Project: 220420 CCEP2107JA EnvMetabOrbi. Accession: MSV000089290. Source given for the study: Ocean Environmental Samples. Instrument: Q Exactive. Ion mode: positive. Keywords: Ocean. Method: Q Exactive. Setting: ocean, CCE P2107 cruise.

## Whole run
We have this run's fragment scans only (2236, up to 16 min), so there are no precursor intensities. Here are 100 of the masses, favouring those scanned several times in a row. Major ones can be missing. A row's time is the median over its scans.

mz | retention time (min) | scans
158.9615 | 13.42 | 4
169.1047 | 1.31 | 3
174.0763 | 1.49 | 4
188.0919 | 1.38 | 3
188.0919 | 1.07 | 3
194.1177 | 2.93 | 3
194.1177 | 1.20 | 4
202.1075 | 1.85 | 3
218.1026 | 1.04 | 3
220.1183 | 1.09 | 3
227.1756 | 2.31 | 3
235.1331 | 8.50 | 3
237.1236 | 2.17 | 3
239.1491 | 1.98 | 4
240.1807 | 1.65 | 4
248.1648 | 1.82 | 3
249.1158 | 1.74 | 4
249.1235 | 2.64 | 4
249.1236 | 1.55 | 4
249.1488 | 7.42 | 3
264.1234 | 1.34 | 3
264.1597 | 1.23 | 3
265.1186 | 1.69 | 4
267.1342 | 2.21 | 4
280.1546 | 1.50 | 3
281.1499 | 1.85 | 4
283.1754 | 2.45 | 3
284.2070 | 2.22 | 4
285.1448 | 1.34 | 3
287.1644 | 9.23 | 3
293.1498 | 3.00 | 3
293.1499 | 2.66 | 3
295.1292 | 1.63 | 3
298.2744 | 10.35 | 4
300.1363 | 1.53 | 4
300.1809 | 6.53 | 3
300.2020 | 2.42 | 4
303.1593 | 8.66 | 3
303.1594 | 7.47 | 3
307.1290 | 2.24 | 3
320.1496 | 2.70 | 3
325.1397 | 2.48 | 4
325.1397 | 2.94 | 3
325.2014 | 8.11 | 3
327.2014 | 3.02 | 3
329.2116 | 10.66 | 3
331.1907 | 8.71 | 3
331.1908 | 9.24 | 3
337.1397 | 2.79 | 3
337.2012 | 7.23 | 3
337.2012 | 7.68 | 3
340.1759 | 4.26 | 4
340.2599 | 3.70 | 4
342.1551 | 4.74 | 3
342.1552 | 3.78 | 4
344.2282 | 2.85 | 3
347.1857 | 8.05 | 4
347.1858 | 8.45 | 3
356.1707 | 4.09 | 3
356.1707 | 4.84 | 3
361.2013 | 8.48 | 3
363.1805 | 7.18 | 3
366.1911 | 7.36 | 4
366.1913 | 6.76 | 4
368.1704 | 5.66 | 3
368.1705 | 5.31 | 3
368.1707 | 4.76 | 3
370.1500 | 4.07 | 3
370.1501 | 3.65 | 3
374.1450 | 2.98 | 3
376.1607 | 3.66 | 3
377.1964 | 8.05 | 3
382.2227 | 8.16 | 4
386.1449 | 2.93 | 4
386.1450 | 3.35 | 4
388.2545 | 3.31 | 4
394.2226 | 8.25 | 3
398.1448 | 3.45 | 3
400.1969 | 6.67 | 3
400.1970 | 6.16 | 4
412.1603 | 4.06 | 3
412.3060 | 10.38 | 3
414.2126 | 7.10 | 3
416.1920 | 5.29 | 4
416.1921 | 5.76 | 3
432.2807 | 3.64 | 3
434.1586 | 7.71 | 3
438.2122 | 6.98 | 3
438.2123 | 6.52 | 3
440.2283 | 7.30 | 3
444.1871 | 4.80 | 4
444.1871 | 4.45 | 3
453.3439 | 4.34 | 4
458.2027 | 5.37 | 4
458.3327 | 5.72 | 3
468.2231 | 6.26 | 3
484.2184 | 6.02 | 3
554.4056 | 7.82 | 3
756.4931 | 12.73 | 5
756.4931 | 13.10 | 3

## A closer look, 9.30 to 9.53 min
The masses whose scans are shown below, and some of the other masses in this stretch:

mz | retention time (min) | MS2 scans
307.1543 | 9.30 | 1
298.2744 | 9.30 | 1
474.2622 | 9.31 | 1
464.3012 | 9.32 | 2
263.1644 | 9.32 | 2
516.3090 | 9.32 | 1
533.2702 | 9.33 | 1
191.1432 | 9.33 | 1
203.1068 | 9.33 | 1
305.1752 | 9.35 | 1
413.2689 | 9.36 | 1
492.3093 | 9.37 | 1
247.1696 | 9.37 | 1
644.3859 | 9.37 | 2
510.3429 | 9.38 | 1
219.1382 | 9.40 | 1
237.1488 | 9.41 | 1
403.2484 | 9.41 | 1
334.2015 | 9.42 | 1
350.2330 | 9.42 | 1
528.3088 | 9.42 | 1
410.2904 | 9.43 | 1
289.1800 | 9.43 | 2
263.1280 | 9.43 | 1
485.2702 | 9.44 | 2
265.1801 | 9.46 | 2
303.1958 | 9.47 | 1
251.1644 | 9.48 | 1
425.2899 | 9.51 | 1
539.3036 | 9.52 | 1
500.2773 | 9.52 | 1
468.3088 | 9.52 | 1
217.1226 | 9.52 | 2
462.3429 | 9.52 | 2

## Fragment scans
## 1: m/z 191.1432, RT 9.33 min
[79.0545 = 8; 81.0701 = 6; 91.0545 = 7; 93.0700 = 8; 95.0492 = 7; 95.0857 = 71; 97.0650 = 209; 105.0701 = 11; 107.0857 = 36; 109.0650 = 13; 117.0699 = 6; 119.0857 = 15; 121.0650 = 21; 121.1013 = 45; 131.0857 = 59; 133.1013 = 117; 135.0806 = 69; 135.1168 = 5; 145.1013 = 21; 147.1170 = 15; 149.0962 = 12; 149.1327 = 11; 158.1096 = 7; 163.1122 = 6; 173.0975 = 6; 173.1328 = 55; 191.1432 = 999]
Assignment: Composition C13H19O+; not identified further.
Peak formulas, by exact mass:
m/z 95.0857 C7H11+ (C6H8O lost)
m/z 97.0650 C6H9O+ (C7H10 lost)
m/z 105.0701 C8H9+ (C5H10O lost)
m/z 107.0857 C8H11+ (C5H8O lost)
m/z 109.0650 C7H9O+ (C6H10 lost)
m/z 119.0857 C9H11+ (C4H8O lost)
m/z 121.0650 C8H9O+ (C5H10 lost)
m/z 121.1013 C9H13+ (C4H6O lost)
m/z 131.0857 C10H11+ (C3H8O lost)
m/z 135.0806 C9H11O+ (C4H8 lost)
m/z 147.1170 C11H15+ (C2H4O lost)
m/z 149.0962 C10H13O+ (C3H6 lost)
m/z 149.1327 C11H17+ (C2H2O lost)
m/z 173.1328 C13H17+ (H2O lost)
m/z 191.1432 C13H19O+ precursor

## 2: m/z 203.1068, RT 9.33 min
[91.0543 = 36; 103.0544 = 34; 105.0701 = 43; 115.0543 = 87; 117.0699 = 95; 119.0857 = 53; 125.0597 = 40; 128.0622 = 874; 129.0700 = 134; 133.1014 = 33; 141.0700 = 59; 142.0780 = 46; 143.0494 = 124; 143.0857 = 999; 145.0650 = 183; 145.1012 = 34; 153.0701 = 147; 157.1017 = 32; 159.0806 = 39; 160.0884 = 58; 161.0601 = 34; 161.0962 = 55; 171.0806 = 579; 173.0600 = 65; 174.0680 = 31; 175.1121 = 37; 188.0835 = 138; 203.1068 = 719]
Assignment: Composition C13H15O2+; not identified further.
Peak formulas, by exact mass:
m/z 105.0701 C8H9+ (C5H6O2 lost)
m/z 115.0543 C9H7+ (C4H8O2 lost)
m/z 117.0699 C9H9+ (C4H6O2 lost)
m/z 119.0857 C9H11+ (C4H4O2 lost)
m/z 125.0597 C7H9O2+ (C6H6 lost)
m/z 128.0622 C10H8+•
m/z 129.0700 C10H9+ (C3H6O2 lost)
m/z 141.0700 C11H9+ (C2H6O2 lost)
m/z 143.0494 C10H7O+ (C3H8O lost)
m/z 143.0857 C11H11+ (C2H4O2 lost)
m/z 145.0650 C10H9O+ (C3H6O lost)
m/z 153.0701 C12H9+
m/z 161.0962 C11H13O+ (C2H2O lost)
m/z 171.0806 C12H11O+ (CH4O lost)
m/z 173.0600 C11H9O2+ (C2H6 lost)
m/z 188.0835 C12H12O2+•
m/z 203.1068 C13H15O2+ precursor

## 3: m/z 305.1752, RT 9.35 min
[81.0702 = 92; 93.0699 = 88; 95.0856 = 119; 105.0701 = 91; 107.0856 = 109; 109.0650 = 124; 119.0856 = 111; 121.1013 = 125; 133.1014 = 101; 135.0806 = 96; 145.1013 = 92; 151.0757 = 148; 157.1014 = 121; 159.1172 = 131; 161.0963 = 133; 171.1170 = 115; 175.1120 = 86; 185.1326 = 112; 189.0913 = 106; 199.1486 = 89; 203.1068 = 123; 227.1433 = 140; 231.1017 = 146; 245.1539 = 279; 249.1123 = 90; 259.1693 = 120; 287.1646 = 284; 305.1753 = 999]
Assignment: Composition C18H25O4+; not identified further.
Peak formulas, by exact mass:
m/z 81.0702 C6H9+
m/z 93.0699 C7H9+
m/z 95.0856 C7H11+
m/z 105.0701 C8H9+
m/z 107.0856 C8H11+ (C10H14O4 lost)
m/z 109.0650 C7H9O+ (C11H16O3 lost)
m/z 119.0856 C9H11+ (C9H14O4 lost)
m/z 121.1013 C9H13+ (C9H12O4 lost)
m/z 135.0806 C9H11O+ (C9H14O3 lost)
m/z 151.0757 C9H11O2+ (C9H14O2 lost)
m/z 157.1014 C12H13+ (C6H12O4 lost)
m/z 159.1172 C12H15+ (C6H10O4 lost)
m/z 161.0963 C11H13O+ (C7H12O3 lost)
m/z 171.1170 C13H15+ (C5H10O4 lost)
m/z 175.1120 C12H15O+ (C6H10O3 lost)
m/z 185.1326 C14H17+ (C4H8O4 lost)
m/z 189.0913 C12H13O2+ (C6H12O2 lost)
m/z 199.1486 C15H19+ (C3H6O4 lost)
m/z 203.1068 C13H15O2+ (C5H10O2 lost)
m/z 227.1433 C16H19O+ (C2H6O3 lost)
m/z 231.1017 C14H15O3+ (C4H10O lost)
m/z 245.1539 C16H21O2+ (C2H4O2 lost)
m/z 249.1123 C14H17O4+ (C4H8 lost)
m/z 259.1693 C17H23O2+ (CH2O2 lost)
m/z 287.1646 C18H23O3+ (H2O lost)
m/z 305.1753 C18H25O4+ precursor

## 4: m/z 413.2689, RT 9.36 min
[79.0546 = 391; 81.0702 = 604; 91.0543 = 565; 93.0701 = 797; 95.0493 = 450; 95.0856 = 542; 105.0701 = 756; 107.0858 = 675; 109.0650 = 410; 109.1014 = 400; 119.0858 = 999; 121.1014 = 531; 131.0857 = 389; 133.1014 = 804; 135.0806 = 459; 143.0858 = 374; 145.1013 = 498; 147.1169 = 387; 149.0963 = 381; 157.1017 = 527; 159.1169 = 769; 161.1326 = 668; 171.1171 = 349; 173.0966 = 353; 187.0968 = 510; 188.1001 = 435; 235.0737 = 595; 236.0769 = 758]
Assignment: Likely formula C26H36O4 ([M+H]+, ion C26H37O4+).
Peak formulas, by exact mass:
m/z 79.0546 C6H7+
m/z 81.0702 C6H9+
m/z 91.0543 C7H7+
m/z 93.0701 C7H9+
m/z 95.0493 C6H7O+
m/z 95.0856 C7H11+
m/z 105.0701 C8H9+
m/z 107.0858 C8H11+
m/z 109.0650 C7H9O+
m/z 109.1014 C8H13+
m/z 119.0858 C9H11+
m/z 121.1014 C9H13+
m/z 131.0857 C10H11+
m/z 135.0806 C9H11O+
m/z 143.0858 C11H11+
m/z 147.1169 C11H15+
m/z 149.0963 C10H13O+
m/z 157.1017 C12H13+
m/z 159.1169 C12H15+
m/z 161.1326 C12H17+
m/z 171.1171 C13H15+
m/z 173.0966 C12H13O+
m/z 187.0968 C9H15O4+

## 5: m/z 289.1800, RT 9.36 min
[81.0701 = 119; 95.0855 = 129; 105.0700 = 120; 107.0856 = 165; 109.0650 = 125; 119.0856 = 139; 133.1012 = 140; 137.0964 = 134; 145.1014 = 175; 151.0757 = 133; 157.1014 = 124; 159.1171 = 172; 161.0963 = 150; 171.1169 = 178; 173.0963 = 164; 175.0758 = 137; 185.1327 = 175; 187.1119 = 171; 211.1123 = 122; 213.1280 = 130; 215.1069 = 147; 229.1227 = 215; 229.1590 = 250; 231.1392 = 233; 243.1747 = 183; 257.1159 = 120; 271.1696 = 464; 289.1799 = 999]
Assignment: Composition C18H25O3+; not identified further.
Peak formulas, by exact mass:
m/z 81.0701 C6H9+
m/z 95.0855 C7H11+ (C11H14O3 lost)
m/z 105.0700 C8H9+ (C10H16O3 lost)
m/z 107.0856 C8H11+ (C10H14O3 lost)
m/z 109.0650 C7H9O+ (C11H16O2 lost)
m/z 119.0856 C9H11+ (C9H14O3 lost)
m/z 137.0964 C9H13O+ (C9H12O2 lost)
m/z 151.0757 C9H11O2+ (C9H14O lost)
m/z 157.1014 C12H13+ (C6H12O3 lost)
m/z 159.1171 C12H15+ (C6H10O3 lost)
m/z 161.0963 C11H13O+ (C7H12O2 lost)
m/z 171.1169 C13H15+ (C5H10O3 lost)
m/z 173.0963 C12H13O+ (C6H12O2 lost)
m/z 175.0758 C11H11O2+ (C7H14O lost)
m/z 185.1327 C14H17+ (C4H8O3 lost)
m/z 187.1119 C13H15O+ (C5H10O2 lost)
m/z 211.1123 C15H15O+
m/z 213.1280 C15H17O+ (C3H8O2 lost)
m/z 215.1069 C14H15O2+ (C4H10O lost)
m/z 229.1227 C15H17O2+ (C3H8O lost)
m/z 229.1590 C16H21O+ (C2H4O2 lost)
m/z 231.1392 C15H19O2+ (C3H6O lost)
m/z 243.1747 C17H23O+ (CH2O2 lost)
m/z 271.1696 C18H23O2+ (H2O lost)
m/z 289.1799 C18H25O3+ precursor

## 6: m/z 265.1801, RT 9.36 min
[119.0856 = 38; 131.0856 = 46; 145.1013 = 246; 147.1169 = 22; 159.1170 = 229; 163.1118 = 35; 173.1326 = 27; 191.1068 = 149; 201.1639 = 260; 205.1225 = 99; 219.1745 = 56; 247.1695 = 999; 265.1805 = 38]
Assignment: Likely formula C16H24O3 ([M+H]+, ion C16H25O3+).
Peak formulas, by exact mass:
m/z 131.0856 C10H11+ (C6H14O3 lost)
m/z 159.1170 C12H15+ (C4H10O3 lost)
m/z 191.1068 C12H15O2+ (C4H10O lost)
m/z 201.1639 C15H21+ (CH2O2 + H2O lost)
m/z 205.1225 C13H17O2+ (C3H8O lost)
m/z 219.1745 C15H23O+ (CH2O2 lost)
m/z 247.1695 C16H23O2+ (H2O lost)
m/z 265.1805 C16H25O3+ precursor

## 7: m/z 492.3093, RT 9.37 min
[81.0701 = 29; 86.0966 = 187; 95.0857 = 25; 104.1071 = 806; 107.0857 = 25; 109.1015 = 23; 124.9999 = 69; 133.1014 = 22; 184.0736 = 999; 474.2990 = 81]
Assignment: lysophosphatidylcholine; LPC 16:2; C24H46NO7P; [M+H]+.
Peak formulas, by exact mass:
m/z 86.0966 C5H12N+
m/z 104.1071 C5H14NO+
m/z 124.9999 C2H6O4P+
m/z 184.0736 C5H15NO4P+
m/z 474.2990 C24H45NO6P+ (H2O lost)

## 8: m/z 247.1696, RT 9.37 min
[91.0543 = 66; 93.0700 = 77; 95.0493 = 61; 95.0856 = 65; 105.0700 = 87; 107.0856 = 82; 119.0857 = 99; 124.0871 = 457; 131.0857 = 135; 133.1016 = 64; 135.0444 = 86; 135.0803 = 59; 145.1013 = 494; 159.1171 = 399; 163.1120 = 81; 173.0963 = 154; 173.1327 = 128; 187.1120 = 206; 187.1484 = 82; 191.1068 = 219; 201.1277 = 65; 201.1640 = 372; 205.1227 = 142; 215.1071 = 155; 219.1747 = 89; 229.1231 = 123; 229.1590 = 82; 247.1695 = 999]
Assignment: Composition C16H23O2+; not identified further.
Peak formulas, by exact mass:
m/z 91.0543 C7H7+ (C9H16O2 lost)
m/z 93.0700 C7H9+ (C9H14O2 lost)
m/z 95.0493 C6H7O+ (C10H16O lost)
m/z 95.0856 C7H11+ (C9H12O2 lost)
m/z 105.0700 C8H9+ (C8H14O2 lost)
m/z 107.0856 C8H11+ (C8H12O2 lost)
m/z 119.0857 C9H11+ (C7H12O2 lost)
m/z 131.0857 C10H11+ (C6H12O2 lost)
m/z 135.0444 C8H7O2+ (C8H16 lost)
m/z 135.0803 C9H11O+ (C7H12O lost)
m/z 159.1171 C12H15+ (C4H8O2 lost)
m/z 163.1120 C11H15O+ (C5H8O lost)
m/z 173.0963 C12H13O+ (C4H10O lost)
m/z 173.1327 C13H17+ (C3H6O2 lost)
m/z 187.1120 C13H15O+ (C3H8O lost)
m/z 187.1484 C14H19+ (C2H4O2 lost)
m/z 191.1068 C12H15O2+ (C4H8 lost)
m/z 201.1277 C14H17O+ (C2H6O lost)
m/z 201.1640 C15H21+ (CH2O2 lost)
m/z 205.1227 C13H17O2+ (C3H6 lost)
m/z 219.1747 C15H23O+ (CO lost)
m/z 229.1590 C16H21O+ (H2O lost)
m/z 247.1695 C16H23O2+ precursor

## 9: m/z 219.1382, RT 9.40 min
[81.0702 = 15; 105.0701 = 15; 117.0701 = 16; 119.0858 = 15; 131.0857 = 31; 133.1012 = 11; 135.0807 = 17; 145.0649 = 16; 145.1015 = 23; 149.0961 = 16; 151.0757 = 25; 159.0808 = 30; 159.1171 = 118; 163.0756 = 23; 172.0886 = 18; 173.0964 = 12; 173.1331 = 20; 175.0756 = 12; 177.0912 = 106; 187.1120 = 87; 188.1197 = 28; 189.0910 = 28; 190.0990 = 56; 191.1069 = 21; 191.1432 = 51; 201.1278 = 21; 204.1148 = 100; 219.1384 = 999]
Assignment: Composition C14H19O2+; not identified further.
Peak formulas, by exact mass:
m/z 81.0702 C6H9+ (C8H10O2 lost)
m/z 105.0701 C8H9+ (C6H10O2 lost)
m/z 117.0701 C9H9+ (C5H10O2 lost)
m/z 119.0858 C9H11+ (C5H8O2 lost)
m/z 131.0857 C10H11+ (C4H8O2 lost)
m/z 135.0807 C9H11O+ (C5H8O lost)
m/z 145.0649 C10H9O+ (C4H10O lost)
m/z 149.0961 C10H13O+ (C4H6O lost)
m/z 151.0757 C9H11O2+ (C5H8 lost)
m/z 159.0808 C11H11O+ (C3H8O lost)
m/z 159.1171 C12H15+ (C2H4O2 lost)
m/z 163.0756 C10H11O2+ (C4H8 lost)
m/z 172.0886 C12H12O+•
m/z 173.0964 C12H13O+ (C2H6O lost)
m/z 173.1331 C13H17+ (CH2O2 lost)
m/z 175.0756 C11H11O2+ (C3H8 lost)
m/z 177.0912 C11H13O2+ (C3H6 lost)
m/z 187.1120 C13H15O+ (CH4O lost)
m/z 188.1197 C13H16O+•
m/z 189.0910 C12H13O2+ (C2H6 lost)
m/z 190.0990 C12H14O2+•
m/z 191.1069 C12H15O2+ (C2H4 lost)
m/z 191.1432 C13H19O+ (CO lost)
m/z 201.1278 C14H17O+ (H2O lost)
m/z 204.1148 C13H16O2+•
m/z 219.1384 C14H19O2+ precursor

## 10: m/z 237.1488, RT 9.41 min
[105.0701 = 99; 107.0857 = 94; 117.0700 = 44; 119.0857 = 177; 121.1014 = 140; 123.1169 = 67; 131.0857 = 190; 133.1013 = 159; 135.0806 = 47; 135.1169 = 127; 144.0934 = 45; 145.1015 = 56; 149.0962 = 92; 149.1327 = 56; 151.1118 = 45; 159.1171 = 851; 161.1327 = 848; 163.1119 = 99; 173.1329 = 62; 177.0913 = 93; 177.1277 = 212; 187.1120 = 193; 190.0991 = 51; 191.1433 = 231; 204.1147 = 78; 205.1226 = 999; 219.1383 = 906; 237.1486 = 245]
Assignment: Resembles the [M+H]+ spectrum of Methyl jasmonate (CCC=CCC1C(=O)CCC1CC(=O)OC, m/z 225.1485); the precursor differs by +C. So [M+H]+ of C14H20O3. The link is tentative.
Peak formulas, by exact mass:
m/z 105.0701 C8H9+ (C6H12O3 lost)
m/z 107.0857 C8H11+ (C6H10O3 lost)
m/z 117.0700 C9H9+ (C5H12O3 lost)
m/z 119.0857 C9H11+ (C5H10O3 lost)
m/z 121.1014 C9H13+ (C5H8O3 lost)
m/z 123.1169 C9H15+ (C5H6O3 lost)
m/z 131.0857 C10H11+ (C4H10O3 lost)
m/z 135.0806 C9H11O+ (C5H10O2 lost)
m/z 135.1169 C10H15+ (C4H6O3 lost)
m/z 149.0962 C10H13O+ (C4H8O2 lost)
m/z 149.1327 C11H17+ (C3H4O3 lost)
m/z 151.1118 C10H15O+ (C4H6O2 lost)
m/z 159.1171 C12H15+ (C2H6O3 lost)
m/z 161.1327 C12H17+ (C2H4O3 lost)
m/z 163.1119 C11H15O+ (C3H6O2 lost)
m/z 173.1329 C13H17+ (CH2O2 + H2O lost)
m/z 177.0913 C11H13O2+ (C3H8O lost)
m/z 177.1277 C12H17O+ (C2H4O2 lost)
m/z 187.1120 C13H15O+
m/z 205.1226 C13H17O2+ (CH4O lost)
m/z 219.1383 C14H19O2+ (H2O lost)
m/z 237.1486 C14H21O3+ precursor

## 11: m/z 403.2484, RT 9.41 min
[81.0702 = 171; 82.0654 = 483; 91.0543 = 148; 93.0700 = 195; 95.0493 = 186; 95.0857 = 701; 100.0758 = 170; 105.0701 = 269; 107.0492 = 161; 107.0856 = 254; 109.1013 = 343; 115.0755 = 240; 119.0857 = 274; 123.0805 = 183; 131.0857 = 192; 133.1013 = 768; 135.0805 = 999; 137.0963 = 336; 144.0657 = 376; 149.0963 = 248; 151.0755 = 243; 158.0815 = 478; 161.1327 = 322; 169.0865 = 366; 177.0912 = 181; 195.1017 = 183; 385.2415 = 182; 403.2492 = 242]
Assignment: Composition C24H35O5+; not identified further.
Peak formulas, by exact mass:
m/z 81.0702 C6H9+
m/z 91.0543 C7H7+
m/z 93.0700 C7H9+
m/z 95.0493 C6H7O+
m/z 95.0857 C7H11+
m/z 105.0701 C8H9+
m/z 107.0492 C7H7O+
m/z 107.0856 C8H11+
m/z 109.1013 C8H13+
m/z 115.0755 C6H11O2+
m/z 119.0857 C9H11+
m/z 123.0805 C8H11O+
m/z 131.0857 C10H11+
m/z 135.0805 C9H11O+
m/z 137.0963 C9H13O+
m/z 149.0963 C10H13O+
m/z 151.0755 C9H11O2+
m/z 161.1327 C12H17+
m/z 169.0865 C9H13O3+
m/z 177.0912 C11H13O2+
m/z 195.1017 C11H15O3+
m/z 403.2492 C24H35O5+ precursor

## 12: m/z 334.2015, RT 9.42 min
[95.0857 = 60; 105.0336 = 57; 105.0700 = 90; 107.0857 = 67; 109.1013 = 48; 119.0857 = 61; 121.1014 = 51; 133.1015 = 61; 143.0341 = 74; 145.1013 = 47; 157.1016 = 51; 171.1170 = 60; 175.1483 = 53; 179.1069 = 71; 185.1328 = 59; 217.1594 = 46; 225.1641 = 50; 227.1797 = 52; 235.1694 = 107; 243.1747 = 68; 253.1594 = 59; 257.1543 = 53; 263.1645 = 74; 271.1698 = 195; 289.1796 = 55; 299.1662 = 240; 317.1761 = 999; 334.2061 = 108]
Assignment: Likely formula C19H24O4 ([M+NH4]+, ion C19H28NO4+).
Peak formulas, by exact mass:
m/z 95.0857 C7H11+
m/z 105.0336 C7H5O+
m/z 105.0700 C8H9+
m/z 107.0857 C8H11+
m/z 109.1013 C8H13+
m/z 119.0857 C9H11+
m/z 121.1014 C9H13+
m/z 143.0341 C6H7O4+ (C13H21N lost)
m/z 157.1016 C12H13+ (C7H15NO4 lost)
m/z 171.1170 C13H15+ (C6H13NO4 lost)
m/z 175.1483 C13H19+ (C6H9NO4 lost)
m/z 179.1069 C11H15O2+ (C8H13NO2 lost)
m/z 185.1328 C14H17+ (C5H11NO4 lost)
m/z 217.1594 C15H21O+ (C4H7NO3 lost)
m/z 225.1641 C17H21+ (C2H7NO4 lost)
m/z 227.1797 C17H23+ (C2H5NO4 lost)
m/z 235.1694 C15H23O2+ (C4H5NO2 lost)
m/z 243.1747 C17H23O+ (C2H5NO3 lost)
m/z 253.1594 C18H21O+
m/z 257.1543 C17H21O2+ (C2H7NO2 lost)
m/z 263.1645 C16H23O3+ (C3H5NO lost)
m/z 271.1698 C18H23O2+ (CH5NO2 lost)
m/z 289.1796 C18H25O3+ (CH3NO lost)
m/z 317.1761 C19H25O4+ (NH3 lost)

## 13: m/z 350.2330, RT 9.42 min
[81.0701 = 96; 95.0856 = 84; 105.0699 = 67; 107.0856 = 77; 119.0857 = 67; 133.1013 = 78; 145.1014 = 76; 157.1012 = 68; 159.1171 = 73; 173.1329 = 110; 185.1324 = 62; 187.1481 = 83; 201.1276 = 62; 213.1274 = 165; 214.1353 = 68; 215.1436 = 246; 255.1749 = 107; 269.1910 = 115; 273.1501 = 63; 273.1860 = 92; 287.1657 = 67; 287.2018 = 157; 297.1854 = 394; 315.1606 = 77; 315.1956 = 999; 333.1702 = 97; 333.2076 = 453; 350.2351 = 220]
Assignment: Likely formula C20H28O4 ([M+NH4]+, ion C20H32NO4+).
Peak formulas, by exact mass:
m/z 81.0701 C6H9+
m/z 95.0856 C7H11+
m/z 105.0699 C8H9+
m/z 107.0856 C8H11+
m/z 119.0857 C9H11+
m/z 157.1012 C12H13+ (C8H19NO4 lost)
m/z 159.1171 C12H15+ (C8H17NO4 lost)
m/z 173.1329 C13H17+ (C7H15NO4 lost)
m/z 185.1324 C14H17+ (C6H15NO4 lost)
m/z 187.1481 C14H19+ (C6H13NO4 lost)
m/z 201.1276 C14H17O+ (C6H15NO3 lost)
m/z 215.1436 C15H19O+ (C5H13NO3 lost)
m/z 255.1749 C18H23O+
m/z 269.1910 C19H25O+
m/z 273.1860 C18H25O2+ (C2H7NO2 lost)
m/z 287.2018 C19H27O2+ (CH5NO2 lost)
m/z 297.1854 C20H25O2+ (2 H2O + NH3 lost)
m/z 315.1956 C20H27O3+ (H2O + NH3 lost)
m/z 350.2351 C20H32NO4+ precursor

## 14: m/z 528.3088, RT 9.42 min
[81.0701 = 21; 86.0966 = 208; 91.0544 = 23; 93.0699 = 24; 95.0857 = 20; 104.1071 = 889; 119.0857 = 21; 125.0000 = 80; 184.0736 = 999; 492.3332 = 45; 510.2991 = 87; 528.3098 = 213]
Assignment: Level 3: LPC 19:5 | C27H46NO7P | [M+H]+. The chain is known only by its carbons and double bonds.
Peak formulas, by exact mass:
m/z 86.0966 C5H12N+
m/z 104.1071 C5H14NO+
m/z 125.0000 C2H6O4P+
m/z 184.0736 C5H15NO4P+
m/z 510.2991 C27H45NO6P+ (H2O lost)
m/z 528.3098 C27H47NO7P+ precursor

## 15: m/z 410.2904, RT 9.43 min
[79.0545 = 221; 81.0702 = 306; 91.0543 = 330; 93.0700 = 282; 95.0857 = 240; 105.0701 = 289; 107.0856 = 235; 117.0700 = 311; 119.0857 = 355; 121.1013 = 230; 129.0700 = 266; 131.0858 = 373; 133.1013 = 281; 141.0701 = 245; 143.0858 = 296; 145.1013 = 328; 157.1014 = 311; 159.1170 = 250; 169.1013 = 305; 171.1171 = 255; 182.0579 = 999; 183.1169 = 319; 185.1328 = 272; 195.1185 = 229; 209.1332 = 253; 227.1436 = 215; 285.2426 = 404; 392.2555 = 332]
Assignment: Likely formula C23H36O5 ([M+NH4]+, ion C23H40NO5+).
Peak formulas, by exact mass:
m/z 79.0545 C6H7+
m/z 81.0702 C6H9+
m/z 91.0543 C7H7+
m/z 93.0700 C7H9+
m/z 95.0857 C7H11+
m/z 105.0701 C8H9+
m/z 107.0856 C8H11+
m/z 117.0700 C9H9+
m/z 119.0857 C9H11+
m/z 121.1013 C9H13+
m/z 129.0700 C10H9+
m/z 131.0858 C10H11+
m/z 141.0701 C11H9+
m/z 143.0858 C11H11+
m/z 157.1014 C12H13+
m/z 159.1170 C12H15+
m/z 169.1013 C13H13+
m/z 171.1171 C13H15+
m/z 182.0579 C9H10O4+•
m/z 183.1169 C14H15+
m/z 185.1328 C14H17+
m/z 209.1332 C16H17+
m/z 285.2426 C17H33O3+ (C6H7NO2 lost)
m/z 392.2555 C23H36O5+•

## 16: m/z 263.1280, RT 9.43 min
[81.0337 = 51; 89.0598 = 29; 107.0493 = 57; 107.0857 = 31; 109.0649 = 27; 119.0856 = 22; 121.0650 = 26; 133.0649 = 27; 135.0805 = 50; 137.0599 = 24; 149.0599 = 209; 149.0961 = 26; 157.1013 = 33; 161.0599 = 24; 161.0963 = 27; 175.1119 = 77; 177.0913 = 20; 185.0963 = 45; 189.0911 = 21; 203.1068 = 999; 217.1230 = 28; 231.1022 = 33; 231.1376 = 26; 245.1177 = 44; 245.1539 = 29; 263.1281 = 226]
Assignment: Composition C15H19O4+; not identified further.
Peak formulas, by exact mass:
m/z 81.0337 C5H5O+ (C10H14O3 lost)
m/z 107.0493 C7H7O+ (C8H12O3 lost)
m/z 135.0805 C9H11O+ (C6H8O3 lost)
m/z 149.0599 C9H9O2+ (C6H10O2 lost)
m/z 175.1119 C12H15O+ (C3H4O3 lost)
m/z 185.0963 C13H13O+ (C2H6O3 lost)
m/z 203.1068 C13H15O2+ (C2H4O2 lost)
m/z 245.1177 C15H17O3+ (H2O lost)
m/z 263.1281 C15H19O4+ precursor

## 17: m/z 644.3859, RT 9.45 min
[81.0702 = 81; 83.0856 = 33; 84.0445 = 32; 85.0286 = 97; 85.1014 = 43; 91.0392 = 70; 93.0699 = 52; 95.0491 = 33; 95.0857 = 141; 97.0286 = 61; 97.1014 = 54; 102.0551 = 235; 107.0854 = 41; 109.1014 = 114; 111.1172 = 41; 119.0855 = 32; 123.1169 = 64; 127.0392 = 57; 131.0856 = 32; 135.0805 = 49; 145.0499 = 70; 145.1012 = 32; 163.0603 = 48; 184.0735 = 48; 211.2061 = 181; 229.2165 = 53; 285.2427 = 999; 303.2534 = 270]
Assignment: Composition C29H58NO14+; not identified further.
Peak formulas, by exact mass:
m/z 81.0702 C6H9+
m/z 85.0286 C4H5O2+
m/z 85.1014 C6H13+
m/z 91.0392 C3H7O3+
m/z 93.0699 C7H9+
m/z 95.0857 C7H11+
m/z 97.0286 C5H5O2+
m/z 97.1014 C7H13+
m/z 107.0854 C8H11+
m/z 109.1014 C8H13+
m/z 111.1172 C8H15+
m/z 123.1169 C9H15+
m/z 127.0392 C6H7O3+
m/z 135.0805 C9H11O+
m/z 145.0499 C6H9O4+
m/z 163.0603 C6H11O5+
m/z 211.2061 C14H27O+
m/z 229.2165 C14H29O2+
m/z 285.2427 C17H33O3+
m/z 303.2534 C17H35O4+

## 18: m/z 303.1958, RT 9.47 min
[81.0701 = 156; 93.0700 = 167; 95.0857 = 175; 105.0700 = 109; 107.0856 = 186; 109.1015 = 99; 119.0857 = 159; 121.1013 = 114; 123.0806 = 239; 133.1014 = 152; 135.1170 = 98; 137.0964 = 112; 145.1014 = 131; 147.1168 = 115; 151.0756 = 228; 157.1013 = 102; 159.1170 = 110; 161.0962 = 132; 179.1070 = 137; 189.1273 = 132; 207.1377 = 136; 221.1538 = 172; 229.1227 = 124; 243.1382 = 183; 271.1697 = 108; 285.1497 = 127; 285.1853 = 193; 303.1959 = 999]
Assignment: Composition C19H27O3+; not identified further.
Peak formulas, by exact mass:
m/z 81.0701 C6H9+
m/z 93.0700 C7H9+
m/z 95.0857 C7H11+
m/z 105.0700 C8H9+ (C11H18O3 lost)
m/z 107.0856 C8H11+ (C11H16O3 lost)
m/z 109.1015 C8H13+ (C11H14O3 lost)
m/z 119.0857 C9H11+ (C10H16O3 lost)
m/z 121.1013 C9H13+ (C10H14O3 lost)
m/z 123.0806 C8H11O+ (C11H16O2 lost)
m/z 135.1170 C10H15+ (C9H12O3 lost)
m/z 137.0964 C9H13O+ (C10H14O2 lost)
m/z 147.1168 C11H15+ (C8H12O3 lost)
m/z 151.0756 C9H11O2+ (C10H16O lost)
m/z 157.1013 C12H13+ (C7H14O3 lost)
m/z 159.1170 C12H15+ (C7H12O3 lost)
m/z 161.0962 C11H13O+ (C8H14O2 lost)
m/z 179.1070 C11H15O2+ (C8H12O lost)
m/z 189.1273 C13H17O+ (C6H10O2 lost)
m/z 207.1377 C13H19O2+ (C6H8O lost)
m/z 221.1538 C14H21O2+ (C5H6O lost)
m/z 229.1227 C15H17O2+ (C4H10O lost)
m/z 243.1382 C16H19O2+ (C3H8O lost)
m/z 271.1697 C18H23O2+ (CH4O lost)
m/z 285.1853 C19H25O2+ (H2O lost)
m/z 303.1959 C19H27O3+ precursor

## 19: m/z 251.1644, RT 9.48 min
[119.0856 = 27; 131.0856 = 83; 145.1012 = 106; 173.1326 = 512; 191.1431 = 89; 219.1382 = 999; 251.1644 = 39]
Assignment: Likely formula C15H22O3 ([M+H]+, ion C15H23O3+).
Chance of each structure for C15H22O3 [M+H]+:
C=C1C2CCC(C)(C)C1CCC(=O)C2C(=O)OC: 6%
3-(2-adamantyl)-2-(methoxymethyl)prop-2-enoic acid, COCC(=CC1C2CC3CC(C2)CC1C3)C(=O)O: 4%
none of these: 90%
Peak formulas, by exact mass:
m/z 131.0856 C10H11+ (C5H12O3 lost)
m/z 173.1326 C13H17+ (C2H6O3 lost)
m/z 191.1431 C13H19O+ (C2H4O2 lost)
m/z 219.1382 C14H19O2+ (CH4O lost)
m/z 251.1644 C15H23O3+ precursor

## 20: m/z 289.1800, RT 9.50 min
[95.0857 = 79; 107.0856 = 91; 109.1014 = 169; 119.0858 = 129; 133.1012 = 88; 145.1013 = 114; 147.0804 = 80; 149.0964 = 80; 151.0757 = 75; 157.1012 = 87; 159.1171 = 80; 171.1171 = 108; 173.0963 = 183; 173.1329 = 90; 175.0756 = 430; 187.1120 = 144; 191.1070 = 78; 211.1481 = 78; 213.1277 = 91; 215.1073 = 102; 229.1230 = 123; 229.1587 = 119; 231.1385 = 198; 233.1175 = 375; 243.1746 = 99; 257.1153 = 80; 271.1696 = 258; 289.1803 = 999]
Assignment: Composition C18H25O3+; not identified further. Likely class: Prenol lipids.
Peak formulas, by exact mass:
m/z 95.0857 C7H11+ (C11H14O3 lost)
m/z 107.0856 C8H11+ (C10H14O3 lost)
m/z 109.1014 C8H13+ (C10H12O3 lost)
m/z 119.0858 C9H11+ (C9H14O3 lost)
m/z 147.0804 C10H11O+ (C8H14O2 lost)
m/z 149.0964 C10H13O+ (C8H12O2 lost)
m/z 151.0757 C9H11O2+ (C9H14O lost)
m/z 157.1012 C12H13+ (C6H12O3 lost)
m/z 159.1171 C12H15+ (C6H10O3 lost)
m/z 171.1171 C13H15+ (C5H10O3 lost)
m/z 173.0963 C12H13O+ (C6H12O2 lost)
m/z 173.1329 C13H17+ (C5H8O3 lost)
m/z 175.0756 C11H11O2+ (C7H14O lost)
m/z 187.1120 C13H15O+ (C5H10O2 lost)
m/z 191.1070 C12H15O2+ (C6H10O lost)
m/z 211.1481 C16H19+ (C2H6O3 lost)
m/z 213.1277 C15H17O+ (C3H8O2 lost)
m/z 215.1073 C14H15O2+ (C4H10O lost)
m/z 229.1230 C15H17O2+ (C3H8O lost)
m/z 229.1587 C16H21O+ (C2H4O2 lost)
m/z 231.1385 C15H19O2+ (C3H6O lost)
m/z 233.1175 C14H17O3+ (C4H8 lost)
m/z 243.1746 C17H23O+ (CH2O2 lost)
m/z 271.1696 C18H23O2+ (H2O lost)
m/z 289.1803 C18H25O3+ precursor

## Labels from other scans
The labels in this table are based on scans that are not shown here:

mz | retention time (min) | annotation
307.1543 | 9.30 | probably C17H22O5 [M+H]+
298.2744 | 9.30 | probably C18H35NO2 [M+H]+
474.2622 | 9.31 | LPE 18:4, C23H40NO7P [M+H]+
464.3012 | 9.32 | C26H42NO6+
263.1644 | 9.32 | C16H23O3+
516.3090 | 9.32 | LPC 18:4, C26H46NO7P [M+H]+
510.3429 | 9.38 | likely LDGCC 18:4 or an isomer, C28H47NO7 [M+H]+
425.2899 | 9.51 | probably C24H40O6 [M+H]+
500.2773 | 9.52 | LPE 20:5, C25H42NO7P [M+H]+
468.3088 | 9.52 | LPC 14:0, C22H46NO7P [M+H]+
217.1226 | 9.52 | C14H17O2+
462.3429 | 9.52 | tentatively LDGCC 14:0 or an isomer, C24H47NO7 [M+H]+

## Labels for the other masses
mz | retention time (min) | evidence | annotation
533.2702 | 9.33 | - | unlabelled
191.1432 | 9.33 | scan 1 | C13H19O+
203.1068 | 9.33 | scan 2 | C13H15O2+
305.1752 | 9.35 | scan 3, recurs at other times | C18H25O4+ (perhaps background, or a peak's tail)
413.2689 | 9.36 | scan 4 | probably C26H36O4 [M+H]+
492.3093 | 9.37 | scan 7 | LPC 16:2, C24H46NO7P [M+H]+
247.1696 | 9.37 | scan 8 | C16H23O2+
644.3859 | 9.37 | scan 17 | C29H58NO14+
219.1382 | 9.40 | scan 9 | C14H19O2+
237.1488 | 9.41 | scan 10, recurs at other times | probably C14H20O3 [M+H]+ (perhaps background, or a peak's tail)
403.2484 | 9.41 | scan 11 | C24H35O5+
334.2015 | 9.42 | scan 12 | probably C19H24O4 [M+NH4]+
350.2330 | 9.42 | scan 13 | probably C20H28O4 [M+NH4]+
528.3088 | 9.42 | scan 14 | LPC 19:5, C27H46NO7P [M+H]+
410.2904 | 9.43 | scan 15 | probably C23H36O5 [M+NH4]+
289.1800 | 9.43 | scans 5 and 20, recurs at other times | C18H25O3+ (perhaps background, or a peak's tail)
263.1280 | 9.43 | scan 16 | C15H19O4+
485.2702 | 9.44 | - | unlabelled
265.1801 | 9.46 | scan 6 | probably C16H24O3 [M+H]+
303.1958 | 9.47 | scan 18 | C19H27O3+
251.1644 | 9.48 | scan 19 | probably C15H22O3 [M+H]+
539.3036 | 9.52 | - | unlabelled